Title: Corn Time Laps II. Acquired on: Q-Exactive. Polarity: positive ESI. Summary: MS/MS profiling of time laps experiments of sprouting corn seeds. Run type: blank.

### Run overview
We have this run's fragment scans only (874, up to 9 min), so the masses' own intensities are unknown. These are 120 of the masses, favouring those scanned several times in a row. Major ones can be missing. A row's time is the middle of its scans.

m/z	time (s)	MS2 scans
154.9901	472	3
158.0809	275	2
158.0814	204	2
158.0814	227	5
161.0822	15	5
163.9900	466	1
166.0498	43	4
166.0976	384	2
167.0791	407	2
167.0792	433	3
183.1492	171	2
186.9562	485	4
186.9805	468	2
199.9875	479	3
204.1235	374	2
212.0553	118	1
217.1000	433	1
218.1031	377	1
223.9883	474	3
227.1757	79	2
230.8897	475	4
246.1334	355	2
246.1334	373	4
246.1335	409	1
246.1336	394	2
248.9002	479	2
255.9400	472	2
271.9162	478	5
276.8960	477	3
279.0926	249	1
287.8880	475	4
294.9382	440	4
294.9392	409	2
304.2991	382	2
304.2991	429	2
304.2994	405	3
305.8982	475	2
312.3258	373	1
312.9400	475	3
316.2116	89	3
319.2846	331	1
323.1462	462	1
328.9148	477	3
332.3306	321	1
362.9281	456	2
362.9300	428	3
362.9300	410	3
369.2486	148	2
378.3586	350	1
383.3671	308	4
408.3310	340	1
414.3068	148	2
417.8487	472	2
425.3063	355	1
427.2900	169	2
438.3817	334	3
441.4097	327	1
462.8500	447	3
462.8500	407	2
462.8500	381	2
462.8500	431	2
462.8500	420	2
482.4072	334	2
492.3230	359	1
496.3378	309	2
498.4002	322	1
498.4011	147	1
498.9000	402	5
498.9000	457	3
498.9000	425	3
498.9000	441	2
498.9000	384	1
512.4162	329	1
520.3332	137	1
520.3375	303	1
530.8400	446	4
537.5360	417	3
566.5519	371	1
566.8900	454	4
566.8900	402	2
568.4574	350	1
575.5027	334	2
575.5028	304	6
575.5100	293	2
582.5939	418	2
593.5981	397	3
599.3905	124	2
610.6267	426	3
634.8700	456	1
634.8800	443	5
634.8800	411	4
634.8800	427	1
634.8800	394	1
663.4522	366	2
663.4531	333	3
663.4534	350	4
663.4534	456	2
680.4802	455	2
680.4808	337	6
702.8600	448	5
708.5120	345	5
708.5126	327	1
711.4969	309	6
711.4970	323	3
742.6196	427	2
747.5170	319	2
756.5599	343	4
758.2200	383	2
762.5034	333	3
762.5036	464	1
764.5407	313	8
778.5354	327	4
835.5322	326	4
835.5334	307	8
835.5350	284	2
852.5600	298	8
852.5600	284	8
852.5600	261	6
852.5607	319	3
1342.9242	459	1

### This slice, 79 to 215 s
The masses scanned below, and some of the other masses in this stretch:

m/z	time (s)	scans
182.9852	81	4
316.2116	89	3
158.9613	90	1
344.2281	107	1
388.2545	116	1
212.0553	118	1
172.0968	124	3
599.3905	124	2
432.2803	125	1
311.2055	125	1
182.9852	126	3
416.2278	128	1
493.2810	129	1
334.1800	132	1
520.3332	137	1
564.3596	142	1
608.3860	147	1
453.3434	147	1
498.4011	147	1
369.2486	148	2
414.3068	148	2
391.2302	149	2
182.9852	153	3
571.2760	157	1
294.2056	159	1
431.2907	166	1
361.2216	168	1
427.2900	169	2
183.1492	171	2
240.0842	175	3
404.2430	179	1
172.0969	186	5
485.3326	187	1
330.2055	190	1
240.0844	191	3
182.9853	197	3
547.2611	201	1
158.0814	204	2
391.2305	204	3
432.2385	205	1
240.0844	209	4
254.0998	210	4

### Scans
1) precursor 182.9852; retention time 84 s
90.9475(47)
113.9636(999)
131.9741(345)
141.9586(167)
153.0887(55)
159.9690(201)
Likely inorganic or metal-containing ion. Estimated probability 0.80.

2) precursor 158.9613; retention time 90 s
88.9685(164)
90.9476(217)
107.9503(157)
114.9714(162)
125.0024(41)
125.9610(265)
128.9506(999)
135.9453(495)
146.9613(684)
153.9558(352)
Likely salt cluster ion. Estimated probability 0.80.

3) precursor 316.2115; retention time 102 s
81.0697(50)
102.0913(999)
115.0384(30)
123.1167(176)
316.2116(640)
Likely formula C16H29NO5 ([M+H]+, ion C16H30NO5+). Estimated probability 0.90. Likely class: Fatty Acyls.
Possible structures for C16H29NO5 [M+H]+ (probability): COC(=O)CCC(=O)OCCN1C(C)(C)CC(O)CC1(C)C: 11%; CC1(C)CC(OC(=O)CCCC(=O)O)CC(C)(C)N1CCO (in silico): 3%; COC(=O)CCC(=O)OC1CC(C)(C)N(CCO)C(C)(C)C1 (in silico): 3%; something else: 83%
Fragment ions: 316.2116 = C16H30NO5+ (precursor); 123.1167 = C9H15+; 102.0913 = C5H12NO+; 81.0697 = C6H9+

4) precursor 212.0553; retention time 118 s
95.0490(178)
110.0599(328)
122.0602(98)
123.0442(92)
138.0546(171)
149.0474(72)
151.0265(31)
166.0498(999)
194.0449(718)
Likely DIMBOA, COc1ccc2c(c1)OC(O)C(=O)N2O (C9H9NO5, [M+H]+). Estimated probability 0.80. Likely class: Benzoxazines.
Possible structures for C9H9NO5 [M+H]+ (probability): DIMBOA, COc1ccc2c(c1)OC(O)C(=O)N2O: 80%; something else: 20%
Fragment ions: 194.0449 = C9H8NO4+; 166.0498 = C8H8NO3+; 138.0546 = C7H8NO2+; 123.0442 = C7H7O2+; 122.0602 = C7H8NO+; 110.0599 = C6H8NO+; 95.0490 = C6H7O+

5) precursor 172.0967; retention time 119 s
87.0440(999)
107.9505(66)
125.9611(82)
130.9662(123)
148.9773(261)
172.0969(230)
Composition C8H14NO3+; not identified further. This scan alone may not settle the call. Estimated probability 0.97.
Fragment ions: 172.0969 = C8H14NO3+ (precursor); 87.0440 = C4H7O2+

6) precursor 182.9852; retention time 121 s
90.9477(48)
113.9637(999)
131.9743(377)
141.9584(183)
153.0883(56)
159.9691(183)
Likely inorganic or metal-containing ion. Estimated probability 0.80.

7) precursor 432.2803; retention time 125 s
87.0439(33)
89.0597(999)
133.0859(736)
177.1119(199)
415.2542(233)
Likely Nonaethylene glycol, OCCOCCOCCOCCOCCOCCOCCOCCOCCO (C18H38O10, [M+NH4]+). Estimated probability 0.88. Likely class: Organooxygen compounds.
Possible structures for C18H38O10 [M+NH4]+ (probability): Nonaethylene glycol, OCCOCCOCCOCCOCCOCCOCCOCCOCCO: 88%; something else: 12%
Fragment ions: 415.2542 = C18H39O10+; 177.1119 = C8H17O4+ from *CCOCCOCCOCCO; 133.0859 = C6H13O3+ from *CCOCCOCCO; 89.0597 = C4H9O2+ from *CCOCCO

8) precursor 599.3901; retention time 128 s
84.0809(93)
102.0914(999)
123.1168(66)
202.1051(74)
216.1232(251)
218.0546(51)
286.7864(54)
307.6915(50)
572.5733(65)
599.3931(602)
Low-mass fragments fit 123.1168 C9H15+, 84.0809 C5H10N+. Formula candidates: C31H55N2O9+ 0.17. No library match.

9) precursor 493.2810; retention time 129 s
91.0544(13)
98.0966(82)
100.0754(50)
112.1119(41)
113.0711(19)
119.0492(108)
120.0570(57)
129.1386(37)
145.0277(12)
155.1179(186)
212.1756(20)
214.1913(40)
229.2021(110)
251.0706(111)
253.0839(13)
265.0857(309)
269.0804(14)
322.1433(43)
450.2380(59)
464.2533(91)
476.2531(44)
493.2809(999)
Tentatively O=C1C2c3cc(ccc3OC2c2ccc(O)cc2)C2CC(O)=NCCCN1CCCCNCCCN2 or a related isomer (C28H36N4O4, [M+H]+). Estimated probability 0.52. Likely class: 2-arylbenzofuran flavonoids.
Possible structures for C28H36N4O4 [M+H]+ (probability): O=C1C2c3cc(ccc3OC2c2ccc(O)cc2)C2CC(O)=NCCCN1CCCCNCCCN2: 35%; O=C1CC2NCCCNCCCCN(CCCN1)C(=O)C=Cc1ccc(O)c(c1)Oc1ccc2cc1: 12%; O=C1CC2NCCCNCCCCN(CCCN1)C(=O)C1c3c(cccc32)OC1c1ccc(O)cc1: 11%; O=C1CC2NCCCCNCCCN(CCCN1)C(=O)C1c3cc2ccc3OC1c1ccc(O)cc1: 6%; something else: 36%
Fragment ions: 493.2809 = C28H37N4O4+ (precursor); 476.2531 = C28H34N3O4+; 464.2533 = C27H34N3O4+; 450.2380 = C26H32N3O4+; 322.1433 = C20H20NO3+; 265.0857 = C17H13O3+; 251.0706 = C16H11O3+; 229.2021 = C11H25N4O+; 214.1913 = C11H24N3O+; 212.1756 = C11H22N3O+; 155.1179 = C8H15N2O+; 129.1386 = C7H17N2+; 120.0570 = C8H8O+•; 119.0492 = C8H7O+; 113.0711 = C5H9N2O+; 112.1119 = C7H14N+; 100.0754 = C5H10NO+; 98.0966 = C6H12N+; 91.0544 = C7H7+

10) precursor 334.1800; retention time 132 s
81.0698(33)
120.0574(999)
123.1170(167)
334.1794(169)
Likely formula C16H28ClNO4 ([M+H]+, ion C16H29ClNO4+). Estimated probability 0.76.
Possible structures for C16H28ClNO4 [M+H]+ (probability): CC1(C)CC(OC(=O)CCCC(=O)O)CC(C)(C)N1CCCl (in silico): 14%; something else: 86%
Fragment ions: 334.1794 = C16H29ClNO4+ (precursor); 123.1170 = C9H15+; 120.0574 = C5H11ClN+

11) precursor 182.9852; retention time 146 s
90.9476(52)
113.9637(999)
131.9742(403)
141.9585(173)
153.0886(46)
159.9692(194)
Likely inorganic or metal-containing ion. Estimated probability 0.80.

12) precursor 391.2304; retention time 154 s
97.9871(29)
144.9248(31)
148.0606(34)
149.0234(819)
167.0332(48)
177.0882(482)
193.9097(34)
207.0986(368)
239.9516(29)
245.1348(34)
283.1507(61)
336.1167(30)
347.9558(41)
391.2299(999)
Likely Hexa(methoxymethyl)melamine, COCN(COC)c1nc(N(COC)COC)nc(N(COC)COC)n1 (C15H30N6O6, [M+H]+). Estimated probability 0.78. Likely class: Organonitrogen compounds.
Possible structures for C15H30N6O6 [M+H]+ (probability): Hexa(methoxymethyl)melamine, COCN(COC)c1nc(N(COC)COC)nc(N(COC)COC)n1: 78%; something else: 22%
Fragment ions: 391.2299 = C15H31N6O6+ (precursor); 245.1348 = C8H17N6O3+; 177.0882 = C7H9N6+; 167.0332 = C8H7O4+; 149.0234 = C8H5O3+; 148.0606 = C5H10NO4+

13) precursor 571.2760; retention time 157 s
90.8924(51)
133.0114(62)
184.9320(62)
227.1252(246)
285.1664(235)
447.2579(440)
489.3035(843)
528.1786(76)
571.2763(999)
Formula candidates: C25H45N2NaO9P+ 0.24. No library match.

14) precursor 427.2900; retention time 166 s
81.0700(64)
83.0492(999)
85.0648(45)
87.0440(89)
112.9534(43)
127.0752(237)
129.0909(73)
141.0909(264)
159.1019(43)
Likely formula C20H42O9 ([M+H]+, ion C20H43O9+). Estimated probability 0.80.
Possible structures for C20H42O9 [M+H]+ (probability): CC(O)COCC(COCC(C)O)(COCC(C)O)COCC(C)OCC(C)O: 44%; CC(O)COCC(CO)(COCC(C)OCC(C)O)COCC(C)OCC(C)O: 18%; something else: 38%
Fragment ions: 159.1019 = C8H15O3+; 141.0909 = C8H13O2+; 129.0909 = C7H13O2+; 127.0752 = C7H11O2+; 87.0440 = C4H7O2+; 85.0648 = C5H9O+; 83.0492 = C5H7O+; 81.0700 = C6H9+

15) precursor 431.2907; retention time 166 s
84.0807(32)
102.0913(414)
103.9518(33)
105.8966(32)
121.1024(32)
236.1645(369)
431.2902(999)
Likely formula C25H38N2O4 ([M+H]+, ion C25H39N2O4+). Estimated probability 0.87. Likely class: Benzene and substituted derivatives.
Possible structures for C25H38N2O4 [M+H]+ (probability): CN(C)CC(O)COc1ccc(C(C)(C)c2ccc(OCC(O)CN(C)C)cc2)cc1: 22%; COc1ccc(CCN(C)CCCN(C)CCc2ccc(OC)c(OC)c2)cc1OC: 10%; CNCCC(O)COc1ccc(C(C)(C)c2ccc(OCC(O)CCNC)cc2)cc1: 7%; something else: 61%
Fragment ions: 431.2902 = C25H39N2O4+ (precursor); 236.1645 = C14H22NO2+; 102.0913 = C5H12NO+; 84.0807 = C5H10N+

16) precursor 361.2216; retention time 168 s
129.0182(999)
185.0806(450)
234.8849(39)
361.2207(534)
[M+H]+ of C18H32O7; best candidate, uncertain: Tributyl citrate, CCCCOC(=O)CC(O)(CC(=O)OCCCC)C(=O)OCCCC. Estimated probability 0.63. Likely class: Carboxylic acids and derivatives.
Possible structures for C18H32O7 [M+H]+ (probability): Tributyl citrate, CCCCOC(=O)CC(O)(CC(=O)OCCCC)C(=O)OCCCC: 63%; tris(2-methylpropyl) 2-hydroxypropane-1,2,3-tricarboxylate, CC(C)COC(=O)CC(O)(CC(=O)OCC(C)C)C(=O)OCC(C)C: 9%; CCCCOC(=O)CC(O)(CC(=O)OCC(C)C)C(=O)OCCCC: 6%; CCCCOC(=O)CC(O)(CC(=O)OCC(C)C)C(=O)OCC(C)C: 3%; something else: 19%
Fragment ions: 361.2207 = C18H33O7+ (precursor); 185.0806 = C9H13O4+; 129.0182 = C5H5O4+

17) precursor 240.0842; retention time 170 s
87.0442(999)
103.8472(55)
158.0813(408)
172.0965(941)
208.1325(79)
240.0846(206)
Best ion formula, uncertain: C9H15NNaO5+. Another ion of the same compound would help confirm this. Estimated probability 0.52.
Fragment ions: 240.0846 = C9H15NNaO5+ (precursor); 172.0965 = C8H14NO3+; 158.0813 = C7H12NO3+; 87.0442 = C4H7O2+

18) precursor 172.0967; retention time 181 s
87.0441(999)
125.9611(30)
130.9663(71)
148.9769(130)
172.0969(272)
Best ion formula, uncertain: C8H14NO3+. This scan alone may not settle the call. Estimated probability 0.80.
Fragment ions: 172.0969 = C8H14NO3+ (precursor); 87.0441 = C4H7O2+

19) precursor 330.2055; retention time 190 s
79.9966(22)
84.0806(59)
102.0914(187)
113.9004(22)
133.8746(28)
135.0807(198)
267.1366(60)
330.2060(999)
Tentatively CN(C)CC(O)COc1ccc(C(C)(C)c2ccc(O)cc2)cc1 or a related isomer (C20H27NO3, [M+H]+). Estimated probability 0.51. Likely class: Benzene and substituted derivatives.
Possible structures for C20H27NO3 [M+H]+ (probability): CN(C)CC(O)COc1ccc(C(C)(C)c2ccc(O)cc2)cc1: 19%; CCNCC(O)COc1ccc(C(C)(C)c2ccc(O)cc2)cc1 (in silico): 7%; something else: 74%
Fragment ions: 330.2060 = C20H28NO3+ (precursor); 267.1366 = C18H19O2+; 135.0807 = C9H11O+; 102.0914 = C5H12NO+; 84.0806 = C5H10N+

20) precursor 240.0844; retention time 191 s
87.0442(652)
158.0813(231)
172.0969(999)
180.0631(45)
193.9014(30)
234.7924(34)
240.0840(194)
Best ion formula, uncertain: C9H15NNaO5+. Another ion of the same compound would help confirm this. Estimated probability 0.64.
Fragment ions: 240.0840 = C9H15NNaO5+ (precursor); 180.0631 = C7H11NNaO3+; 172.0969 = C8H14NO3+; 158.0813 = C7H12NO3+; 87.0442 = C4H7O2+

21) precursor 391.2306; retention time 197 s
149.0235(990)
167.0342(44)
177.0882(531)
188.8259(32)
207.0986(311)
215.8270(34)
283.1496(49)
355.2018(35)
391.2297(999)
Likely Hexa(methoxymethyl)melamine, COCN(COC)c1nc(N(COC)COC)nc(N(COC)COC)n1 (C15H30N6O6, [M+H]+). Estimated probability 0.78. Likely class: Organonitrogen compounds.
Possible structures for C15H30N6O6 [M+H]+ (probability): Hexa(methoxymethyl)melamine, COCN(COC)c1nc(N(COC)COC)nc(N(COC)COC)n1: 78%; something else: 22%
Fragment ions: 391.2297 = C15H31N6O6+ (precursor); 177.0882 = C7H9N6+; 149.0235 = C8H5O3+

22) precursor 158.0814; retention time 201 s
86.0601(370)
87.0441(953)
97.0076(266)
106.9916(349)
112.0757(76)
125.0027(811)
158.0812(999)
Best ion formula, uncertain: C7H12NO3+.

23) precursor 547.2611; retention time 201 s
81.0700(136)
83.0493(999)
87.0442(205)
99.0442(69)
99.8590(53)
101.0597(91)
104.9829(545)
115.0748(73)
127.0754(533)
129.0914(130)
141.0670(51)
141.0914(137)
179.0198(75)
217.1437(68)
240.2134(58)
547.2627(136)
Low-mass fragments fit 141.0914 C8H13O2+, 129.0914 C7H13O2+, 87.0442 C4H7O2+, 83.0493 C5H7O+, 81.0700 C6H9+. No formula scored well. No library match.

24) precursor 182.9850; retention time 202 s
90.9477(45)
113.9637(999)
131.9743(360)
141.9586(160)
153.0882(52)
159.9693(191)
Likely inorganic or metal-containing ion. Estimated probability 0.80.

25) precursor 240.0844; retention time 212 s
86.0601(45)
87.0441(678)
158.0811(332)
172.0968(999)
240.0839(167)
Low-mass fragments fit 87.0441 C4H7O2+. Formula candidates: C9H15NNaO5+ 0.10. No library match.

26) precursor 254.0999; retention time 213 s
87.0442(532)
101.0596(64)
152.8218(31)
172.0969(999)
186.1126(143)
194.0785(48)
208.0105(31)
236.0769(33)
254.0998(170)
[M+Na]+ of C10H17NO5; best candidate, uncertain: 2-[acetyl(2-acetyloxyethyl)amino]ethyl acetate, CC(=O)OCCN(CCOC(C)=O)C(C)=O. Estimated probability 0.65. Likely class: Carboxylic acids and derivatives.
Possible structures for C10H17NO5 [M+Na]+ (probability): 2-[acetyl(2-acetyloxyethyl)amino]ethyl acetate, CC(=O)OCCN(CCOC(C)=O)C(C)=O: 65%; something else: 35%
Fragment ions: 254.0998 = C10H17NNaO5+ (precursor); 194.0785 = C8H13NNaO3+; 186.1126 = C9H16NO3+; 172.0969 = C8H14NO3+; 101.0596 = C5H9O2+; 87.0442 = C4H7O2+

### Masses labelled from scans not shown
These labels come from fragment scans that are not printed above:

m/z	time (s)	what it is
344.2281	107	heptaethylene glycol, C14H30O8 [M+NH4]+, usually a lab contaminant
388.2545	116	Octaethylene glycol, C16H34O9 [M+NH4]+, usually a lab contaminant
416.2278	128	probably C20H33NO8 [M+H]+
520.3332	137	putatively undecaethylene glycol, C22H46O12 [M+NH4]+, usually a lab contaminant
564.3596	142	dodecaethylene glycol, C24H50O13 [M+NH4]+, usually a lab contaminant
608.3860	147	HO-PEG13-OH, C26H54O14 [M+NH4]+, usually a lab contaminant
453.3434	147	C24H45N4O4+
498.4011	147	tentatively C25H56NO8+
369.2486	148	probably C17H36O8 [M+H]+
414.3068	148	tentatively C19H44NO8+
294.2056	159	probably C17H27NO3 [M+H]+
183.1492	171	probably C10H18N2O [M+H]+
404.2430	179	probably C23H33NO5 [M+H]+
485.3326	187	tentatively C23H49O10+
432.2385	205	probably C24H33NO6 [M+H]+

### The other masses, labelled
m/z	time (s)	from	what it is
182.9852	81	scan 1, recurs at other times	probably an inorganic or metal-containing ion (perhaps background, or a peak's tail)
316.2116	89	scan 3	probably C16H29NO5 [M+H]+
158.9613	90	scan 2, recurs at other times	probably a salt cluster ion (perhaps background, or a peak's tail)
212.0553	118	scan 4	likely DIMBOA, C9H9NO5 [M+H]+
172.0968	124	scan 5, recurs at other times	probably C8H14NO3+ (perhaps background, or a peak's tail)
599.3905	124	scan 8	unknown
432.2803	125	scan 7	likely Nonaethylene glycol, C18H38O10 [M+NH4]+, usually a lab contaminant
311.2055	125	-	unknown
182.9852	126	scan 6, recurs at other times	probably an inorganic or metal-containing ion (perhaps background, or a peak's tail)
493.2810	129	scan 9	tentatively O=C1C2c3cc(ccc3OC2c2ccc(O)cc2)C2CC(O)=NCCCN1CCCCNCCCN2 or an isomer, C28H36N4O4 [M+H]+
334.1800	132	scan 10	probably C16H28ClNO4 [M+H]+
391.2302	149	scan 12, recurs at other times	likely Hexa(methoxymethyl)melamine, C15H30N6O6 [M+H]+, usually a lab contaminant (perhaps background, or a peak's tail)
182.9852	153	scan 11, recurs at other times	probably an inorganic or metal-containing ion (perhaps background, or a peak's tail)
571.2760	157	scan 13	unknown
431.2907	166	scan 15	probably C25H38N2O4 [M+H]+
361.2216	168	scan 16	tentatively Tributyl citrate, C18H32O7 [M+H]+, usually a lab contaminant
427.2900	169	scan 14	probably C20H42O9 [M+H]+
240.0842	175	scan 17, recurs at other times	tentatively C9H15NNaO5+ (perhaps background, or a peak's tail)
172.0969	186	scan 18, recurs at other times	tentatively C8H14NO3+ (perhaps background, or a peak's tail)
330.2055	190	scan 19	tentatively CN(C)CC(O)COc1ccc(C(C)(C)c2ccc(O)cc2)cc1 or an isomer, C20H27NO3 [M+H]+, usually a lab contaminant
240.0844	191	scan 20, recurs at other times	tentatively C9H15NNaO5+ (perhaps background, or a peak's tail)
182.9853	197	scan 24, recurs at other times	probably an inorganic or metal-containing ion (perhaps background, or a peak's tail)
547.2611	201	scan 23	unknown
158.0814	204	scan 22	tentatively C7H12NO3+
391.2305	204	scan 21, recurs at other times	likely Hexa(methoxymethyl)melamine, C15H30N6O6 [M+H]+, usually a lab contaminant (perhaps background, or a peak's tail)
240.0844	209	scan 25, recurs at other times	unknown (perhaps background, or a peak's tail)
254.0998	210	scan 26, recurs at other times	tentatively 2-[acetyl(2-acetyloxyethyl)amino]ethyl acetate, C10H17NO5 [M+Na]+, usually a lab contaminant (perhaps background, or a peak's tail)